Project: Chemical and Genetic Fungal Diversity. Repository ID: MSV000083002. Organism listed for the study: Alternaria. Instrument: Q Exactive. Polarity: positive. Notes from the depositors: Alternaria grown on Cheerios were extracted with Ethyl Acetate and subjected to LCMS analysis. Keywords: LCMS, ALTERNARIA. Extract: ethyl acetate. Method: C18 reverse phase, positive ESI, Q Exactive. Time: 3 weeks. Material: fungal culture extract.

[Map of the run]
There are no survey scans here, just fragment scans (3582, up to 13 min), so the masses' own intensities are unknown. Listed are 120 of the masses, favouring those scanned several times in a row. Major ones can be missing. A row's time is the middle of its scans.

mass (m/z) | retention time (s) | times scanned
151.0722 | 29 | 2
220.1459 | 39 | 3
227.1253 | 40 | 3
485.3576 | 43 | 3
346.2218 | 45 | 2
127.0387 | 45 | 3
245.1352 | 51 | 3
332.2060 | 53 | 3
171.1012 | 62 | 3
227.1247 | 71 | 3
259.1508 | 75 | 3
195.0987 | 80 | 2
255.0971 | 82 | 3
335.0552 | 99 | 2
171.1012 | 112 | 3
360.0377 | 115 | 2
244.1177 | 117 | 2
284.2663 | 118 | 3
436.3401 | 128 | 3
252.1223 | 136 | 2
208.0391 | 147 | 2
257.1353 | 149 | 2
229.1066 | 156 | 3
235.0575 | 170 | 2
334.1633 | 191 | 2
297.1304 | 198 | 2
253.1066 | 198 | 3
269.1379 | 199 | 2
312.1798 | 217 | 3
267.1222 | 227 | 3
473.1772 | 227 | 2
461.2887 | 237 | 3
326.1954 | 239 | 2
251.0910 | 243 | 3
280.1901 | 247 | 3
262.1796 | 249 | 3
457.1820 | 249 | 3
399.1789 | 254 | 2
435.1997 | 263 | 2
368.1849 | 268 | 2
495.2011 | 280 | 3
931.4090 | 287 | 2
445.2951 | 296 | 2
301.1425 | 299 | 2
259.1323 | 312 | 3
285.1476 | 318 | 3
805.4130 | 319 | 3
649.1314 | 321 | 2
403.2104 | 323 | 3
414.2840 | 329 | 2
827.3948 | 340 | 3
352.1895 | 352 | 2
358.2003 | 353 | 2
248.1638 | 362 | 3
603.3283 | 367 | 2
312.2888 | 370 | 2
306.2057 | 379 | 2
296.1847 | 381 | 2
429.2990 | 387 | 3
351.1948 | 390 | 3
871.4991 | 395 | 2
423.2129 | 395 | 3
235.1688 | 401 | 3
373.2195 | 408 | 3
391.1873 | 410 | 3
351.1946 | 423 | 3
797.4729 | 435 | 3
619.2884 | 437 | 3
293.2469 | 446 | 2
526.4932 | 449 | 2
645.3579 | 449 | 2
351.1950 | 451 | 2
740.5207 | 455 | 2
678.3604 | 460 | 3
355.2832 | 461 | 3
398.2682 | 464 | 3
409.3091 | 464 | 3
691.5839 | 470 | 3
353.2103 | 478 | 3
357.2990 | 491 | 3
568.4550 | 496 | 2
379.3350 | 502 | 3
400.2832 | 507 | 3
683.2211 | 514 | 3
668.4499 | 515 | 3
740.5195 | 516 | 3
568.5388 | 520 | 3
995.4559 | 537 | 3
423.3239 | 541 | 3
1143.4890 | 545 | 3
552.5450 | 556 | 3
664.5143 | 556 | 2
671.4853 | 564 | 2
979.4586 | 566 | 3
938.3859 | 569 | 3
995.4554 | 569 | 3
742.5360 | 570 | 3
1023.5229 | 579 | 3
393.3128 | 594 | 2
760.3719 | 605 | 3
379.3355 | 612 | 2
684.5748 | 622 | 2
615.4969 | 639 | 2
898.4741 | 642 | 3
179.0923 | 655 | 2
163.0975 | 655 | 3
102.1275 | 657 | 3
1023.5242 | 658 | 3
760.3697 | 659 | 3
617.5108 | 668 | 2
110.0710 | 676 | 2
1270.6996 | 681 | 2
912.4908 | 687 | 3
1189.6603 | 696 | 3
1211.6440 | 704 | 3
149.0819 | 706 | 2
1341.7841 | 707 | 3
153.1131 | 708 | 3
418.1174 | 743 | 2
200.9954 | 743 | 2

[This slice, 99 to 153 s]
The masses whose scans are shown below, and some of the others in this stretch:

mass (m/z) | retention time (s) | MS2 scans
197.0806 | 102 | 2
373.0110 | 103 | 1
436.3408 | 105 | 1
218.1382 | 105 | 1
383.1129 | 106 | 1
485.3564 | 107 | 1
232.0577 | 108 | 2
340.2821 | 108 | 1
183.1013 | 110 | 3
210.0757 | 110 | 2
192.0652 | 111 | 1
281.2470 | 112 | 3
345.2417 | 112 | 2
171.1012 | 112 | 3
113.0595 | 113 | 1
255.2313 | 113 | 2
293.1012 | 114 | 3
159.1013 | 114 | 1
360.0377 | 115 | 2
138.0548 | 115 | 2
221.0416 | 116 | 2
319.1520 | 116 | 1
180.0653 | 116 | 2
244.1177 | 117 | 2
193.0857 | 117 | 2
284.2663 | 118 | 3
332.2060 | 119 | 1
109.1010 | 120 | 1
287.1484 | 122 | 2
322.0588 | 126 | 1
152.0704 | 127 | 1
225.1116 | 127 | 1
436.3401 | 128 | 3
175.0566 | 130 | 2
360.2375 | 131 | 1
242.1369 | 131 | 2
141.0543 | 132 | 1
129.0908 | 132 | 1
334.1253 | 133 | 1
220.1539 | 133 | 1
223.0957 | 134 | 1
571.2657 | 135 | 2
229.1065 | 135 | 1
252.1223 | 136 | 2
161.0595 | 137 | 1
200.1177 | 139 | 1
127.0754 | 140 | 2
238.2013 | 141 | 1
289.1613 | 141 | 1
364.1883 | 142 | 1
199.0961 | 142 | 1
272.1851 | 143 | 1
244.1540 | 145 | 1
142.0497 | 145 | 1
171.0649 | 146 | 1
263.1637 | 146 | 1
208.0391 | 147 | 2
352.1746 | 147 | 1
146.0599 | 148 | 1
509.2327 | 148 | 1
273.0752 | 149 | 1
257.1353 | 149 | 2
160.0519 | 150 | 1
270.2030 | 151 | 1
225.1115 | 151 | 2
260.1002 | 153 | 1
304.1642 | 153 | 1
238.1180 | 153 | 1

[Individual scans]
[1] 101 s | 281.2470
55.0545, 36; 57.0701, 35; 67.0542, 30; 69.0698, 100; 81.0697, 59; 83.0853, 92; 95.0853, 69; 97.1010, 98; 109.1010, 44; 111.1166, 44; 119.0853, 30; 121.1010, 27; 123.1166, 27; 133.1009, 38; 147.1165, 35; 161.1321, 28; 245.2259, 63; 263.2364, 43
Composition C18H33O2+; not identified further. Class: Fatty Acyls.
Peak formulas, by exact mass:
- 55.0545: C4H7+
- 57.0701: C4H9+
- 67.0542: C5H7+
- 69.0698: C5H9+
- 81.0697: C6H9+
- 83.0853: C6H11+ (loss of C12H22O2)
- 95.0853: C7H11+ (loss of C11H22O2)
- 97.1010: C7H13+ (loss of C11H20O2)
- 109.1010: C8H13+ (loss of C10H20O2)
- 111.1166: C8H15+ (loss of C10H18O2)
- 119.0853: C9H11+
- 121.1010: C9H13+ (loss of C9H20O2)
- 123.1166: C9H15+ (loss of C9H18O2)
- 133.1009: C10H13+
- 147.1165: C11H15+
- 245.2259: C18H29+ (loss of 2 H2O)
- 263.2364: C18H31O+ (loss of H2O)

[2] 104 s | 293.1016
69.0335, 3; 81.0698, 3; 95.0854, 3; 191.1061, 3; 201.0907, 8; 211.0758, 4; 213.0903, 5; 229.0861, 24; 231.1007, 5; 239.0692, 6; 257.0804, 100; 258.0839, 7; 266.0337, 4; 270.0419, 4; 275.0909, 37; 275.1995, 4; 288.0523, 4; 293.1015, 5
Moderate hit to Altenuene, COc1cc(O)c2c(c1)C1=CC(O)C(O)CC1(C)OC2=O; C15H16O6 as [M+H]+. The formula is firmer than the structure.
Peak formulas, by exact mass:
- 69.0335: C4H5O+
- 191.1061: C12H15O2+ (loss of C3H2O4)
- 201.0907: C13H13O2+ (loss of C2H4O4)
- 211.0758: C14H11O2+
- 213.0903: C14H13O2+ (loss of CH4O4)
- 229.0861: C14H13O3+ (loss of CH2O2 + H2O)
- 231.1007: C14H15O3+ (loss of CH2O3)
- 239.0692: C15H11O3+ (loss of 3 H2O)
- 257.0804: C15H13O4+ (loss of 2 H2O)
- 275.0909: C15H15O5+ (loss of H2O)
- 293.1015: precursor

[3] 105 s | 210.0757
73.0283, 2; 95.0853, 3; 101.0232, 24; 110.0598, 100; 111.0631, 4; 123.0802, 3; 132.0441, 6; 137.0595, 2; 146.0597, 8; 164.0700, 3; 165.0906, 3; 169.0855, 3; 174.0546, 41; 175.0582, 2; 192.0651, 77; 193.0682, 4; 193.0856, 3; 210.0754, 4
Likely formula C10H11NO4 ([M+H]+, ion C10H12NO4+).
Peak formulas, by exact mass:
- 101.0232: C4H5O3+ (loss of C6H7NO)
- 110.0598: C6H8NO+ (loss of C4H4O3)
- 132.0441: C8H6NO+ (loss of C2H6O3)
- 146.0597: C9H8NO+ (loss of CH2O2 + H2O)
- 174.0546: C10H8NO2+ (loss of 2 H2O)
- 192.0651: C10H10NO3+ (loss of H2O)
- 210.0754: precursor
Ranked candidates for C10H11NO4 [M+H]+:
- 0.38 4-(2-hydroxyanilino)-4-oxobutanoic acid, O=C(O)CCC(=O)Nc1ccccc1O
- 0.06 4-(2-amino-5-hydroxyphenyl)-4-oxobutanoic acid, Nc1ccc(O)cc1C(=O)CCC(=O)O
- 0.56 none of these

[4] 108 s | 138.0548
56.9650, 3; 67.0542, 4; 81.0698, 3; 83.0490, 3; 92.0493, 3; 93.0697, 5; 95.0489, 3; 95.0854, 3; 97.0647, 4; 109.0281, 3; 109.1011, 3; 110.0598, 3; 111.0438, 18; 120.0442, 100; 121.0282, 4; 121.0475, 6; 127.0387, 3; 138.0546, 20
Composition C7H8NO2+; not identified further. Possibly formed in the source.
Peak formulas, by exact mass:
- 111.0438: C6H7O2+ (loss of HCN)
- 120.0442: C7H6NO+ (loss of H2O)
- 121.0282: C7H5O2+ (loss of NH3)
- 138.0546: precursor

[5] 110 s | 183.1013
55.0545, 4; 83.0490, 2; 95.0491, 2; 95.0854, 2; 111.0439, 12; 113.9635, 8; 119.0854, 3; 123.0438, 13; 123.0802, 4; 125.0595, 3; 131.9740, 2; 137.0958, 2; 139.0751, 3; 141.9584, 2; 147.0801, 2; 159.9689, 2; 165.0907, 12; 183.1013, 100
Composition C10H15O3+; not identified further.
Peak formulas, by exact mass:
- 55.0545: C4H7+ (loss of C6H8O3)
- 83.0490: C5H7O+ (loss of C5H8O2)
- 95.0491: C6H7O+ (loss of C4H8O2)
- 95.0854: C7H11+ (loss of C3H4O3)
- 111.0439: C6H7O2+ (loss of C4H8O)
- 119.0854: C9H11+ (loss of CH2O2 + H2O)
- 123.0438: C7H7O2+ (loss of C3H8O)
- 123.0802: C8H11O+ (loss of C2H4O2)
- 125.0595: C7H9O2+ (loss of C3H6O)
- 137.0958: C9H13O+ (loss of CH2O2)
- 139.0751: C8H11O2+ (loss of C2H4O)
- 147.0801: C10H11O+ (loss of 2 H2O)
- 165.0907: C10H13O2+ (loss of H2O)
- 183.1013: precursor

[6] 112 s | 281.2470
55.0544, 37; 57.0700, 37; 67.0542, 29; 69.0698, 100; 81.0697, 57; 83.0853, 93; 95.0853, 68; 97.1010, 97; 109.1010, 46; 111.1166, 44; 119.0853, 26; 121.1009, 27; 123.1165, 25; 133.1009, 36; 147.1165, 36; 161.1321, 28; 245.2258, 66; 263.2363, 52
Composition C18H33O2+; not identified further.
Peak formulas, by exact mass:
- 55.0544: C4H7+
- 57.0700: C4H9+
- 67.0542: C5H7+
- 69.0698: C5H9+
- 81.0697: C6H9+
- 83.0853: C6H11+ (loss of C12H22O2)
- 95.0853: C7H11+ (loss of C11H22O2)
- 97.1010: C7H13+ (loss of C11H20O2)
- 109.1010: C8H13+ (loss of C10H20O2)
- 111.1166: C8H15+ (loss of C10H18O2)
- 119.0853: C9H11+
- 121.1009: C9H13+ (loss of C9H20O2)
- 123.1165: C9H15+ (loss of C9H18O2)
- 133.1009: C10H13+
- 147.1165: C11H15+
- 245.2258: C18H29+ (loss of 2 H2O)
- 263.2363: C18H31O+ (loss of H2O)

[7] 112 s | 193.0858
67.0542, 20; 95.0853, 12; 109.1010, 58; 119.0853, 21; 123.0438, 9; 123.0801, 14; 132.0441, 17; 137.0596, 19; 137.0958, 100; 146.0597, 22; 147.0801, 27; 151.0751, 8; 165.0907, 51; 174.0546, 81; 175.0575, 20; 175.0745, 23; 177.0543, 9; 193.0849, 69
Composition C11H13O3+; not identified further.
Peak formulas, by exact mass:
- 67.0542: C5H7+ (loss of C6H6O3)
- 95.0853: C7H11+ (loss of C4H2O3)
- 109.1010: C8H13+ (loss of C3O3)
- 119.0853: C9H11+ (loss of C2H2O3)
- 123.0438: C7H7O2+ (loss of C4H6O)
- 123.0801: C8H11O+ (loss of C3H2O2)
- 137.0596: C8H9O2+ (loss of C3H4O)
- 137.0958: C9H13O+ (loss of C2O2)
- 147.0801: C10H11O+ (loss of CH2O2)
- 151.0751: C9H11O2+ (loss of C2H2O)
- 165.0907: C10H13O2+ (loss of CO)
- 175.0745: C11H11O2+ (loss of H2O)
- 177.0543: C10H9O3+ (loss of CH4)
- 193.0849: precursor

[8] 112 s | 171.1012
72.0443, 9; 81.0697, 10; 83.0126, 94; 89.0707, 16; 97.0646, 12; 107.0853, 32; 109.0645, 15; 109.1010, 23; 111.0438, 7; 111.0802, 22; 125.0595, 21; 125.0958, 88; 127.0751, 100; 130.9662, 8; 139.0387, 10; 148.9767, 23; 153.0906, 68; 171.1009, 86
Composition C9H15O3+; not identified further.
Peak formulas, by exact mass:
- 81.0697: C6H9+ (loss of C3H6O3)
- 83.0126: C4H3O2+ (loss of C5H12O)
- 97.0646: C6H9O+ (loss of C3H6O2)
- 107.0853: C8H11+ (loss of CH2O2 + H2O)
- 109.0645: C7H9O+ (loss of C2H6O2)
- 109.1010: C8H13+ (loss of CH2O3)
- 111.0438: C6H7O2+ (loss of C3H8O)
- 111.0802: C7H11O+ (loss of C2H4O2)
- 125.0595: C7H9O2+ (loss of C2H6O)
- 125.0958: C8H13O+ (loss of CH2O2)
- 127.0751: C7H11O2+ (loss of C2H4O)
- 153.0906: C9H13O2+ (loss of H2O)
- 171.1009: precursor

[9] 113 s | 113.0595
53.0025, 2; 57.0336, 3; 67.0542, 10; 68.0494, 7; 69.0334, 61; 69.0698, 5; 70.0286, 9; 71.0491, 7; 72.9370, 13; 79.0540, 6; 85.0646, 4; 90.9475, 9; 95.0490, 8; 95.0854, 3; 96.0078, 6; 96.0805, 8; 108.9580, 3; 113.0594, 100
Composition C6H9O2+; not identified further. Possibly formed in the source.
Peak formulas, by exact mass:
- 57.0336: C3H5O+ (loss of C3H4O)
- 67.0542: C5H7+ (loss of CH2O2)
- 69.0334: C4H5O+ (loss of C2H4O)
- 69.0698: C5H9+ (loss of CO2)
- 71.0491: C4H7O+ (loss of C2H2O)
- 85.0646: C5H9O+ (loss of CO)
- 95.0490: C6H7O+ (loss of H2O)
- 113.0594: precursor

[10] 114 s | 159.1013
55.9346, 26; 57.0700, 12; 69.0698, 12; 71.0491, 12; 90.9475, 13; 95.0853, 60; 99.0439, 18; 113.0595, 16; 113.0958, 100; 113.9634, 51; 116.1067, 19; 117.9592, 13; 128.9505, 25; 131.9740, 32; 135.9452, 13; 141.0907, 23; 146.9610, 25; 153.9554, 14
Composition C8H15O3+; not identified further.
Peak formulas, by exact mass:
- 57.0700: C4H9+ (loss of C4H6O3)
- 69.0698: C5H9+ (loss of C3H6O3)
- 71.0491: C4H7O+ (loss of C4H8O2)
- 95.0853: C7H11+ (loss of CH2O2 + H2O)
- 99.0439: C5H7O2+ (loss of C3H8O)
- 113.0595: C6H9O2+ (loss of C2H6O)
- 113.0958: C7H13O+ (loss of CH2O2)
- 141.0907: C8H13O2+ (loss of H2O)

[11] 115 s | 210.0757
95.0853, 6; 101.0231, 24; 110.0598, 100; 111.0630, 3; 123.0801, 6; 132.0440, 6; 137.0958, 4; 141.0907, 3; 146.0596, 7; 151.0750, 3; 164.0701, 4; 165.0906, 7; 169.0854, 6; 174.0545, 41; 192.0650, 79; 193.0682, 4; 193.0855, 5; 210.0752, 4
Composition C10H12NO4+; not identified further.
Peak formulas, by exact mass:
- 95.0853: C7H11+ (loss of C3HNO4)
- 101.0231: C4H5O3+ (loss of C6H7NO)
- 110.0598: C6H8NO+ (loss of C4H4O3)
- 123.0801: C8H11O+ (loss of C2HNO3)
- 132.0440: C8H6NO+ (loss of C2H6O3)
- 146.0596: C9H8NO+ (loss of CH2O2 + H2O)
- 174.0545: C10H8NO2+ (loss of 2 H2O)
- 192.0650: C10H10NO3+ (loss of H2O)
- 210.0752: precursor

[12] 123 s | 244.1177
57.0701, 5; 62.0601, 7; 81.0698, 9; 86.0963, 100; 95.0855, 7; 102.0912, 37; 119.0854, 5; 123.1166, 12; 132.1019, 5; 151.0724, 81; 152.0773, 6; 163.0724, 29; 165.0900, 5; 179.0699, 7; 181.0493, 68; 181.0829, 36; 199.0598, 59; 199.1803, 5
Composition C11H18NO5+; not identified further.
Peak formulas, by exact mass:
- 57.0701: C4H9+ (loss of C7H9NO5)
- 81.0698: C6H9+ (loss of C5H9NO5)
- 95.0855: C7H11+ (loss of C4H7NO5)
- 119.0854: C9H11+ (loss of C2H7NO5)
- 123.1166: C9H15+ (loss of C2H3NO5)
- 165.0900: C10H13O2+ (loss of CH5NO3)
- 179.0699: C10H11O3+
- 181.0493: C9H9O4+
- 199.0598: C9H11O5+ (loss of C2H7N)

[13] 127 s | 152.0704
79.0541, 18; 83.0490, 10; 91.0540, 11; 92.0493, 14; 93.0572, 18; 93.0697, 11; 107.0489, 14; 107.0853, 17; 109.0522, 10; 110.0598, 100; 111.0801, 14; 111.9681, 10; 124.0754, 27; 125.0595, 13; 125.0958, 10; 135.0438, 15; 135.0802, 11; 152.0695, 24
Composition C8H10NO2+; not identified further.
Peak formulas, by exact mass:
- 79.0541: C6H7+ (loss of C2H3NO2)
- 83.0490: C5H7O+ (loss of C3H3NO)
- 91.0540: C7H7+ (loss of CH3NO2)
- 92.0493: C6H6N+ (loss of C2H4O2)
- 93.0572: C6H7N+•
- 93.0697: C7H9+ (loss of CHNO2)
- 107.0489: C7H7O+ (loss of CH3NO)
- 109.0522: C6H7NO+•
- 110.0598: C6H8NO+ (loss of C2H2O)
- 124.0754: C7H10NO+ (loss of CO)
- 125.0595: C7H9O2+ (loss of HCN)
- 135.0438: C8H7O2+ (loss of NH3)
- 152.0695: precursor

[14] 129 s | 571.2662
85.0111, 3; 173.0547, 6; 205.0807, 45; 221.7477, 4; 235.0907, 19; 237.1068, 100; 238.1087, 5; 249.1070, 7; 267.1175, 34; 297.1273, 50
Composition C18H36N12NaO8+; not identified further.
Peak formulas, by exact mass:
- 235.0907: C7H12N6NaO2+
- 297.1273: C9H18N6NaO4+

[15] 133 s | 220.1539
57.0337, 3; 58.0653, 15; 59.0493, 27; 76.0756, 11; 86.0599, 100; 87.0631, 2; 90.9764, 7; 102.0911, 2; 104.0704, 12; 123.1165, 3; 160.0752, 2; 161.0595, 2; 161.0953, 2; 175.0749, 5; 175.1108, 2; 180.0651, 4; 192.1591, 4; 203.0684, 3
Composition C10H22NO4+; not identified further.
Peak formulas, by exact mass:
- 58.0653: C3H8N+ (loss of C7H14O4)
- 59.0493: C3H7O+ (loss of C7H15NO3)
- 76.0756: C3H10NO+ (loss of C7H12O3)
- 86.0599: C4H8NO+ (loss of C6H14O3)
- 104.0704: C4H10NO2+ (loss of C6H12O2)
- 192.1591: C9H22NO3+ (loss of CO)

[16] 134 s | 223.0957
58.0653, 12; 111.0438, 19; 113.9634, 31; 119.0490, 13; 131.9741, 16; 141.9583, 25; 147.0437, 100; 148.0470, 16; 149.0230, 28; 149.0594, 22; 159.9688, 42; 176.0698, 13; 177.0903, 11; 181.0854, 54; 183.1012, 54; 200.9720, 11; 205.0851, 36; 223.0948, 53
Likely formula C12H14O4 ([M+H]+, ion C12H15O4+).
Peak formulas, by exact mass:
- 111.0438: C6H7O2+ (loss of C6H8O2)
- 119.0490: C8H7O+ (loss of C4H8O3)
- 147.0437: C9H7O2+ (loss of C3H8O2)
- 149.0230: C8H5O3+ (loss of C4H10O)
- 149.0594: C9H9O2+ (loss of C3H6O2)
- 177.0903: C11H13O2+ (loss of CH2O2)
- 181.0854: C10H13O3+ (loss of C2H2O)
- 205.0851: C12H13O3+ (loss of H2O)
- 223.0948: precursor

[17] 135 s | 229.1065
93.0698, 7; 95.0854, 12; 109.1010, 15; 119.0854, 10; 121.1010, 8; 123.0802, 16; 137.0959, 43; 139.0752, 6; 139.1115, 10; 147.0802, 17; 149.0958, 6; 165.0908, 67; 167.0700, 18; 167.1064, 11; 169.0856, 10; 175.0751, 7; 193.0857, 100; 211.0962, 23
Likely formula C11H16O5 ([M+H]+, ion C11H17O5+).
Peak formulas, by exact mass:
- 93.0698: C7H9+ (loss of C4H8O5)
- 95.0854: C7H11+ (loss of C4H6O5)
- 109.1010: C8H13+ (loss of C3H4O5)
- 119.0854: C9H11+ (loss of C2H6O5)
- 121.1010: C9H13+ (loss of C2H4O5)
- 123.0802: C8H11O+ (loss of C3H6O4)
- 137.0959: C9H13O+ (loss of C2H4O4)
- 139.0752: C8H11O2+ (loss of C3H6O3)
- 139.1115: C9H15O+ (loss of C2H2O4)
- 147.0802: C10H11O+
- 149.0958: C10H13O+ (loss of CH4O4)
- 165.0908: C10H13O2+ (loss of CH2O2 + H2O)
- 167.0700: C9H11O3+ (loss of C2H6O2)
- 167.1064: C10H15O2+ (loss of CH2O3)
- 169.0856: C9H13O3+ (loss of C2H4O2)
- 175.0751: C11H11O2+ (loss of 3 H2O)
- 193.0857: C11H13O3+ (loss of 2 H2O)
- 211.0962: C11H15O4+ (loss of H2O)

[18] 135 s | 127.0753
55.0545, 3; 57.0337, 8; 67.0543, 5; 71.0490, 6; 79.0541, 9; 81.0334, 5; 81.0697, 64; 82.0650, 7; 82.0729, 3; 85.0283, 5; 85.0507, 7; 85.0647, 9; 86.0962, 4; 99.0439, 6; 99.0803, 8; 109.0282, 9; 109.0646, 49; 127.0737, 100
Composition C7H11O2+; not identified further.
Peak formulas, by exact mass:
- 55.0545: C4H7+ (loss of C3H4O2)
- 57.0337: C3H5O+ (loss of C4H6O)
- 67.0543: C5H7+ (loss of C2H4O2)
- 71.0490: C4H7O+ (loss of C3H4O)
- 79.0541: C6H7+ (loss of CH4O2)
- 81.0334: C5H5O+ (loss of C2H6O)
- 81.0697: C6H9+ (loss of CH2O2)
- 85.0283: C4H5O2+ (loss of C3H6)
- 85.0647: C5H9O+ (loss of C2H2O)
- 99.0439: C5H7O2+ (loss of C2H4)
- 99.0803: C6H11O+ (loss of CO)
- 109.0646: C7H9O+ (loss of H2O)
- 127.0737: precursor

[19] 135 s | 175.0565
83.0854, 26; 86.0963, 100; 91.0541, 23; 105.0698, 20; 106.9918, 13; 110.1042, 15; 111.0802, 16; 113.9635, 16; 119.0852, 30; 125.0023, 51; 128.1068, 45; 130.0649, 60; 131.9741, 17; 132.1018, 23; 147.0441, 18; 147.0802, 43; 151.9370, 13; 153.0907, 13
Small ions: 91.0541 C7H7+. Commonly read as 91.0541 (benzyl or tropylium), though other structures fit.

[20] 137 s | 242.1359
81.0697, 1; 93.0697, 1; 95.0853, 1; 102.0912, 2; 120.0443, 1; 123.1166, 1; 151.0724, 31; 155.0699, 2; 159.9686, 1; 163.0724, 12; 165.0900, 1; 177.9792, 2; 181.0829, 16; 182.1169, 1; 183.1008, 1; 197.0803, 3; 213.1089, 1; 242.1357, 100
Composition C10H21NNaO4+; not identified further. This ion alone may not settle the call.
Peak formulas, by exact mass:
- 81.0697: C6H9+
- 95.0853: C7H11+
- 102.0912: C5H12NO+ (loss of C5H9NaO3)
- 151.0724: C7H12NaO2+ (loss of C3H9NO2)
- 155.0699: C8H11O3+
- 181.0829: C8H14NaO3+ (loss of C2H7NO)
- 242.1357: precursor

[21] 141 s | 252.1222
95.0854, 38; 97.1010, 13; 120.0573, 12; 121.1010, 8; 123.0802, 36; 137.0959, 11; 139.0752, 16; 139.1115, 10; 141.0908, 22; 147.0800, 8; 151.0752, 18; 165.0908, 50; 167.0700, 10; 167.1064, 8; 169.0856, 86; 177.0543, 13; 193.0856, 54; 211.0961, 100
Composition C13H18NO4+; not identified further. This scan alone may not settle the call.
Peak formulas, by exact mass:
- 95.0854: C7H11+ (loss of C6H7NO4)
- 97.1010: C7H13+ (loss of C6H5NO4)
- 120.0573: C8H8O+•
- 121.1010: C9H13+ (loss of C4H5NO4)
- 123.0802: C8H11O+ (loss of C5H7NO3)
- 137.0959: C9H13O+ (loss of C4H5NO3)
- 139.0752: C8H11O2+ (loss of C5H7NO2)
- 139.1115: C9H15O+ (loss of C4H3NO3)
- 141.0908: C8H13O2+ (loss of C5H5NO2)
- 147.0800: C10H11O+ (loss of C3H7NO3)
- 151.0752: C9H11O2+ (loss of C4H7NO2)
- 165.0908: C10H13O2+ (loss of C3H5NO2)
- 167.0700: C9H11O3+ (loss of C4H7NO)
- 167.1064: C10H15O2+ (loss of C3H3NO2)
- 169.0856: C9H13O3+ (loss of C4H5NO)
- 177.0543: C10H9O3+ (loss of C3H9NO)
- 193.0856: C11H13O3+ (loss of C2H5NO)
- 211.0961: C11H15O4+ (loss of C2H3N)

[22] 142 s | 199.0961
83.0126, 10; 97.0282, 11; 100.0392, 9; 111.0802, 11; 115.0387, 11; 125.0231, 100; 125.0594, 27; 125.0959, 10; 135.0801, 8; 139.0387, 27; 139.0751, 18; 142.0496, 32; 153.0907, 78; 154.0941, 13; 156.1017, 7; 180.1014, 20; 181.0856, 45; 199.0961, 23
Composition C10H15O4+; not identified further.
Peak formulas, by exact mass:
- 83.0126: C4H3O2+ (loss of C6H12O2)
- 97.0282: C5H5O2+ (loss of C5H10O2)
- 111.0802: C7H11O+ (loss of C3H4O3)
- 115.0387: C5H7O3+ (loss of C5H8O)
- 125.0231: C6H5O3+ (loss of C4H10O)
- 125.0594: C7H9O2+ (loss of C3H6O2)
- 125.0959: C8H13O+ (loss of C2H2O3)
- 135.0801: C9H11O+ (loss of CH2O2 + H2O)
- 139.0387: C7H7O3+ (loss of C3H8O)
- 139.0751: C8H11O2+ (loss of C2H4O2)
- 153.0907: C9H13O2+ (loss of CH2O2)
- 181.0856: C10H13O3+ (loss of H2O)
- 199.0961: precursor

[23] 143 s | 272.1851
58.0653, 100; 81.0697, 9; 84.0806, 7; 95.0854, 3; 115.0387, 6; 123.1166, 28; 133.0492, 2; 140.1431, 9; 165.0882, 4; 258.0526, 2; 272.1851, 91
Likely formula C14H25NO4 ([M+H]+, ion C14H26NO4+).
Peak formulas, by exact mass:
- 58.0653: C3H8N+
- 81.0697: C6H9+ (loss of C8H17NO4)
- 84.0806: C5H10N+ (loss of C9H16O4)
- 115.0387: C5H7O3+ (loss of C9H19NO)
- 123.1166: C9H15+ (loss of C5H11NO4)
- 140.1431: C9H18N+ (loss of C5H8O4)
- 272.1851: precursor
Ranked candidates for C14H25NO4 [M+H]+:
- 0.25 COC(=O)CCC(=O)OC1CC(C)(C)NC(C)(C)C1
- 0.23 CC1(C)CC(OC(=O)CCCC(=O)O)CC(C)(C)N1
- 0.04 CC(CC(=O)OC1CC(C)(C)NC(C)(C)C1)C(=O)O
- 0.48 none of these

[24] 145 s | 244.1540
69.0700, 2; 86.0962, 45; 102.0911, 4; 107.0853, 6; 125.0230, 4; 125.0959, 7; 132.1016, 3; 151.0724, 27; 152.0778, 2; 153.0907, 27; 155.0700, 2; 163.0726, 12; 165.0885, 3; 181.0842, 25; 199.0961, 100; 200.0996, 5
Composition C12H22NO4+; not identified further.
Peak formulas, by exact mass:
- 107.0853: C8H11+ (loss of C4H11NO4)
- 125.0959: C8H13O+ (loss of C4H9NO3)
- 153.0907: C9H13O2+ (loss of C3H9NO2)
- 199.0961: C10H15O4+ (loss of C2H7N)

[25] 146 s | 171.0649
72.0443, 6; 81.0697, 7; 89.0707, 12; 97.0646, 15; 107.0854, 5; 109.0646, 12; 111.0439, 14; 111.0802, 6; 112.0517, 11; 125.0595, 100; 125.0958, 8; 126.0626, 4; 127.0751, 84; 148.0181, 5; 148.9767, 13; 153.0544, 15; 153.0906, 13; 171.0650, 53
Likely formula C8H10O4 ([M+H]+, ion C8H11O4+).
Peak formulas, by exact mass:
- 81.0697: C6H9+ (loss of C2H2O4)
- 97.0646: C6H9O+ (loss of C2H2O3)
- 109.0646: C7H9O+ (loss of CH2O3)
- 111.0439: C6H7O2+ (loss of C2H4O2)
- 125.0595: C7H9O2+ (loss of CH2O2)
- 127.0751: C7H11O2+ (loss of CO2)
- 153.0544: C8H9O3+ (loss of H2O)
- 171.0650: precursor
Ranked candidates for C8H10O4 [M+H]+:
- 0.15 Penicillic acid, C=C(C)C(=O)C(=CC(=O)O)OC
- 0.06 5-hydroxy-4-methoxy-5-prop-1-en-2-ylfuran-2-one, C=C(C)C1(O)OC(=O)C=C1OC
- 0.79 none of these

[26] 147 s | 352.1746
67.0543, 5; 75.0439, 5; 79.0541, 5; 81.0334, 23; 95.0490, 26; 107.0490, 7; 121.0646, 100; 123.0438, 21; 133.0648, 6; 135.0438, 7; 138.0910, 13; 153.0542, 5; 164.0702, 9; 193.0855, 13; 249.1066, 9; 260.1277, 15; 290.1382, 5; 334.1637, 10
Likely formula C18H25NO6 ([M+H]+, ion C18H26NO6+).
Peak formulas, by exact mass:
- 67.0543: C5H7+
- 75.0439: C3H7O2+
- 79.0541: C6H7+
- 81.0334: C5H5O+
- 95.0490: C6H7O+
- 107.0490: C7H7O+
- 121.0646: C8H9O+
- 123.0438: C7H7O2+
- 133.0648: C9H9O+
- 135.0438: C8H7O2+
- 138.0910: C8H12NO+
- 153.0542: C8H9O3+ (loss of C10H17NO3)
- 164.0702: C9H10NO2+ (loss of C9H16O4)
- 193.0855: C11H13O3+ (loss of C7H13NO3)
- 260.1277: C15H18NO3+ (loss of C3H8O3)
- 290.1382: C16H20NO4+ (loss of C2H6O2)
- 334.1637: C18H24NO5+ (loss of H2O)
Ranked candidates for C18H25NO6 [M+H]+:
- 0.21 CC(O)C(O)C(O)C(O)C=CC=CC(=O)NCCc1ccc(O)cc1 (in silico)
- 0.79 none of these

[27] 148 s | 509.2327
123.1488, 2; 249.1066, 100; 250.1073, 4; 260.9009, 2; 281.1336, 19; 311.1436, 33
Tentative formulas, best first: C21H37N2O12+ 0.73. Under C21H37N2O12+: fragment formulas: 311.1436 C11H23N2O8+, 281.1336 C10H21N2O7+, 249.1066 C9H17N2O6+.

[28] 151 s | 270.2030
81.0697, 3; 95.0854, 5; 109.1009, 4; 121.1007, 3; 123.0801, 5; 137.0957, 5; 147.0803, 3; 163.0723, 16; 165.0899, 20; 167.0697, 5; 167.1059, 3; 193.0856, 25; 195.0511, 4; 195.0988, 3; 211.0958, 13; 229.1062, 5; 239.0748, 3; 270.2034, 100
Unassigned.

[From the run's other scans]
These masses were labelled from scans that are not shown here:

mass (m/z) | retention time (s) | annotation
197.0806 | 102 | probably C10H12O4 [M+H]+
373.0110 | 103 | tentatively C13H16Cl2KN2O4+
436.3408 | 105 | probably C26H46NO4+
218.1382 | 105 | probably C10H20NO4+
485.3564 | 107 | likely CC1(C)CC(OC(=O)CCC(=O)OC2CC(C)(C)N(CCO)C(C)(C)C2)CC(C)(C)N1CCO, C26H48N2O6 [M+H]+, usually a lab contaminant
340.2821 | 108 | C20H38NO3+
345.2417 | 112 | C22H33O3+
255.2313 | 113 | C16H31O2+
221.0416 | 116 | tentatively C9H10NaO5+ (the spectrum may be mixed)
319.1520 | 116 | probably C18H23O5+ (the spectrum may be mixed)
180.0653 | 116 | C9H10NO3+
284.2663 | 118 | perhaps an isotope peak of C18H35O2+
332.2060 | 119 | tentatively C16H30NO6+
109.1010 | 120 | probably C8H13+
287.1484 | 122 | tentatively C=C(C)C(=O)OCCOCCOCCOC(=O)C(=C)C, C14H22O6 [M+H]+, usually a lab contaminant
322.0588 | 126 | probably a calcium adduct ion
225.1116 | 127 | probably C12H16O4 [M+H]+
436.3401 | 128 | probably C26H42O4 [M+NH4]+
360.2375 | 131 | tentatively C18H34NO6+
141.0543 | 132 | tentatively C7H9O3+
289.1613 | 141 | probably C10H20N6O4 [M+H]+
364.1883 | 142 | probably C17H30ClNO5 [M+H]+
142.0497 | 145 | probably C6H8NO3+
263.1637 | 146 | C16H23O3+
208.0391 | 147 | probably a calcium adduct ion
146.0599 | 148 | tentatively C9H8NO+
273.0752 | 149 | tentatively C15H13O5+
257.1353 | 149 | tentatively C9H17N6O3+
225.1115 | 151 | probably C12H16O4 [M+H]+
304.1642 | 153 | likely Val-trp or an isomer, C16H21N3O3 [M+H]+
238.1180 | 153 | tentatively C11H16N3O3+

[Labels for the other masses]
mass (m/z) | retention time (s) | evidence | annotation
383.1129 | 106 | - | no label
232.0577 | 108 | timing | probably [M+Na]+ of the molecule that gives 210.0757 (C10H11NO4)
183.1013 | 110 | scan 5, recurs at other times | C10H15O3+ (perhaps background, or a peak's tail)
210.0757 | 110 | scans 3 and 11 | probably C10H11NO4 [M+H]+
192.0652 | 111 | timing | probably [M+H-H2O]+ of the molecule that gives 210.0757 (C10H11NO4)
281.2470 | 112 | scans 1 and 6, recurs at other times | C18H33O2+ (perhaps background, or a peak's tail)
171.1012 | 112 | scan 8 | C9H15O3+
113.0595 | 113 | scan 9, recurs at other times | C6H9O2+ (perhaps background, or a peak's tail)
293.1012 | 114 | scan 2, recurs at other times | tentatively Altenuene or an isomer, C15H16O6 [M+H]+ (perhaps background, or a peak's tail)
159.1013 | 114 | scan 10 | C8H15O3+
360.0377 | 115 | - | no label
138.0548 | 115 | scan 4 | C7H8NO2+
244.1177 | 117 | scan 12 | C11H18NO5+
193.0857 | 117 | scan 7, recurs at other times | C11H13O3+ (perhaps background, or a peak's tail)
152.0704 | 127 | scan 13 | C8H10NO2+
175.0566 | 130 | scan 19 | no label
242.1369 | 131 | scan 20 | probably C10H21NNaO4+
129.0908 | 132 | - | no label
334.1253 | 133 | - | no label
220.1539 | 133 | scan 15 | C10H22NO4+
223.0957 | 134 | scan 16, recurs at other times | probably C12H14O4 [M+H]+ (perhaps background, or a peak's tail)
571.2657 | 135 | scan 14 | C18H36N12NaO8+
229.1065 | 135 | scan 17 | probably C11H16O5 [M+H]+
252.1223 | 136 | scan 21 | probably C13H18NO4+
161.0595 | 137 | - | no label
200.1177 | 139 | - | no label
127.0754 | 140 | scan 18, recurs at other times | C7H11O2+ (perhaps background, or a peak's tail)
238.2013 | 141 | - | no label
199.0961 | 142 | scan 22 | C10H15O4+
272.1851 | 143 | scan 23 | probably C14H25NO4 [M+H]+
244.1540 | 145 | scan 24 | C12H22NO4+
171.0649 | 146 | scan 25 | probably C8H10O4 [M+H]+
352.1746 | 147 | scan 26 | probably C18H25NO6 [M+H]+
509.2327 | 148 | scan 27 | no label
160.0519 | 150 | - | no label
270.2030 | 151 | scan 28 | no label
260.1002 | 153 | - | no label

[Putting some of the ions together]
- At 110 s, 3 masses probably come from one molecule, C10H11NO4: 210.0757 [M+H]+, 232.0577 [M+Na]+ and 192.0652 [M+H-H2O]+.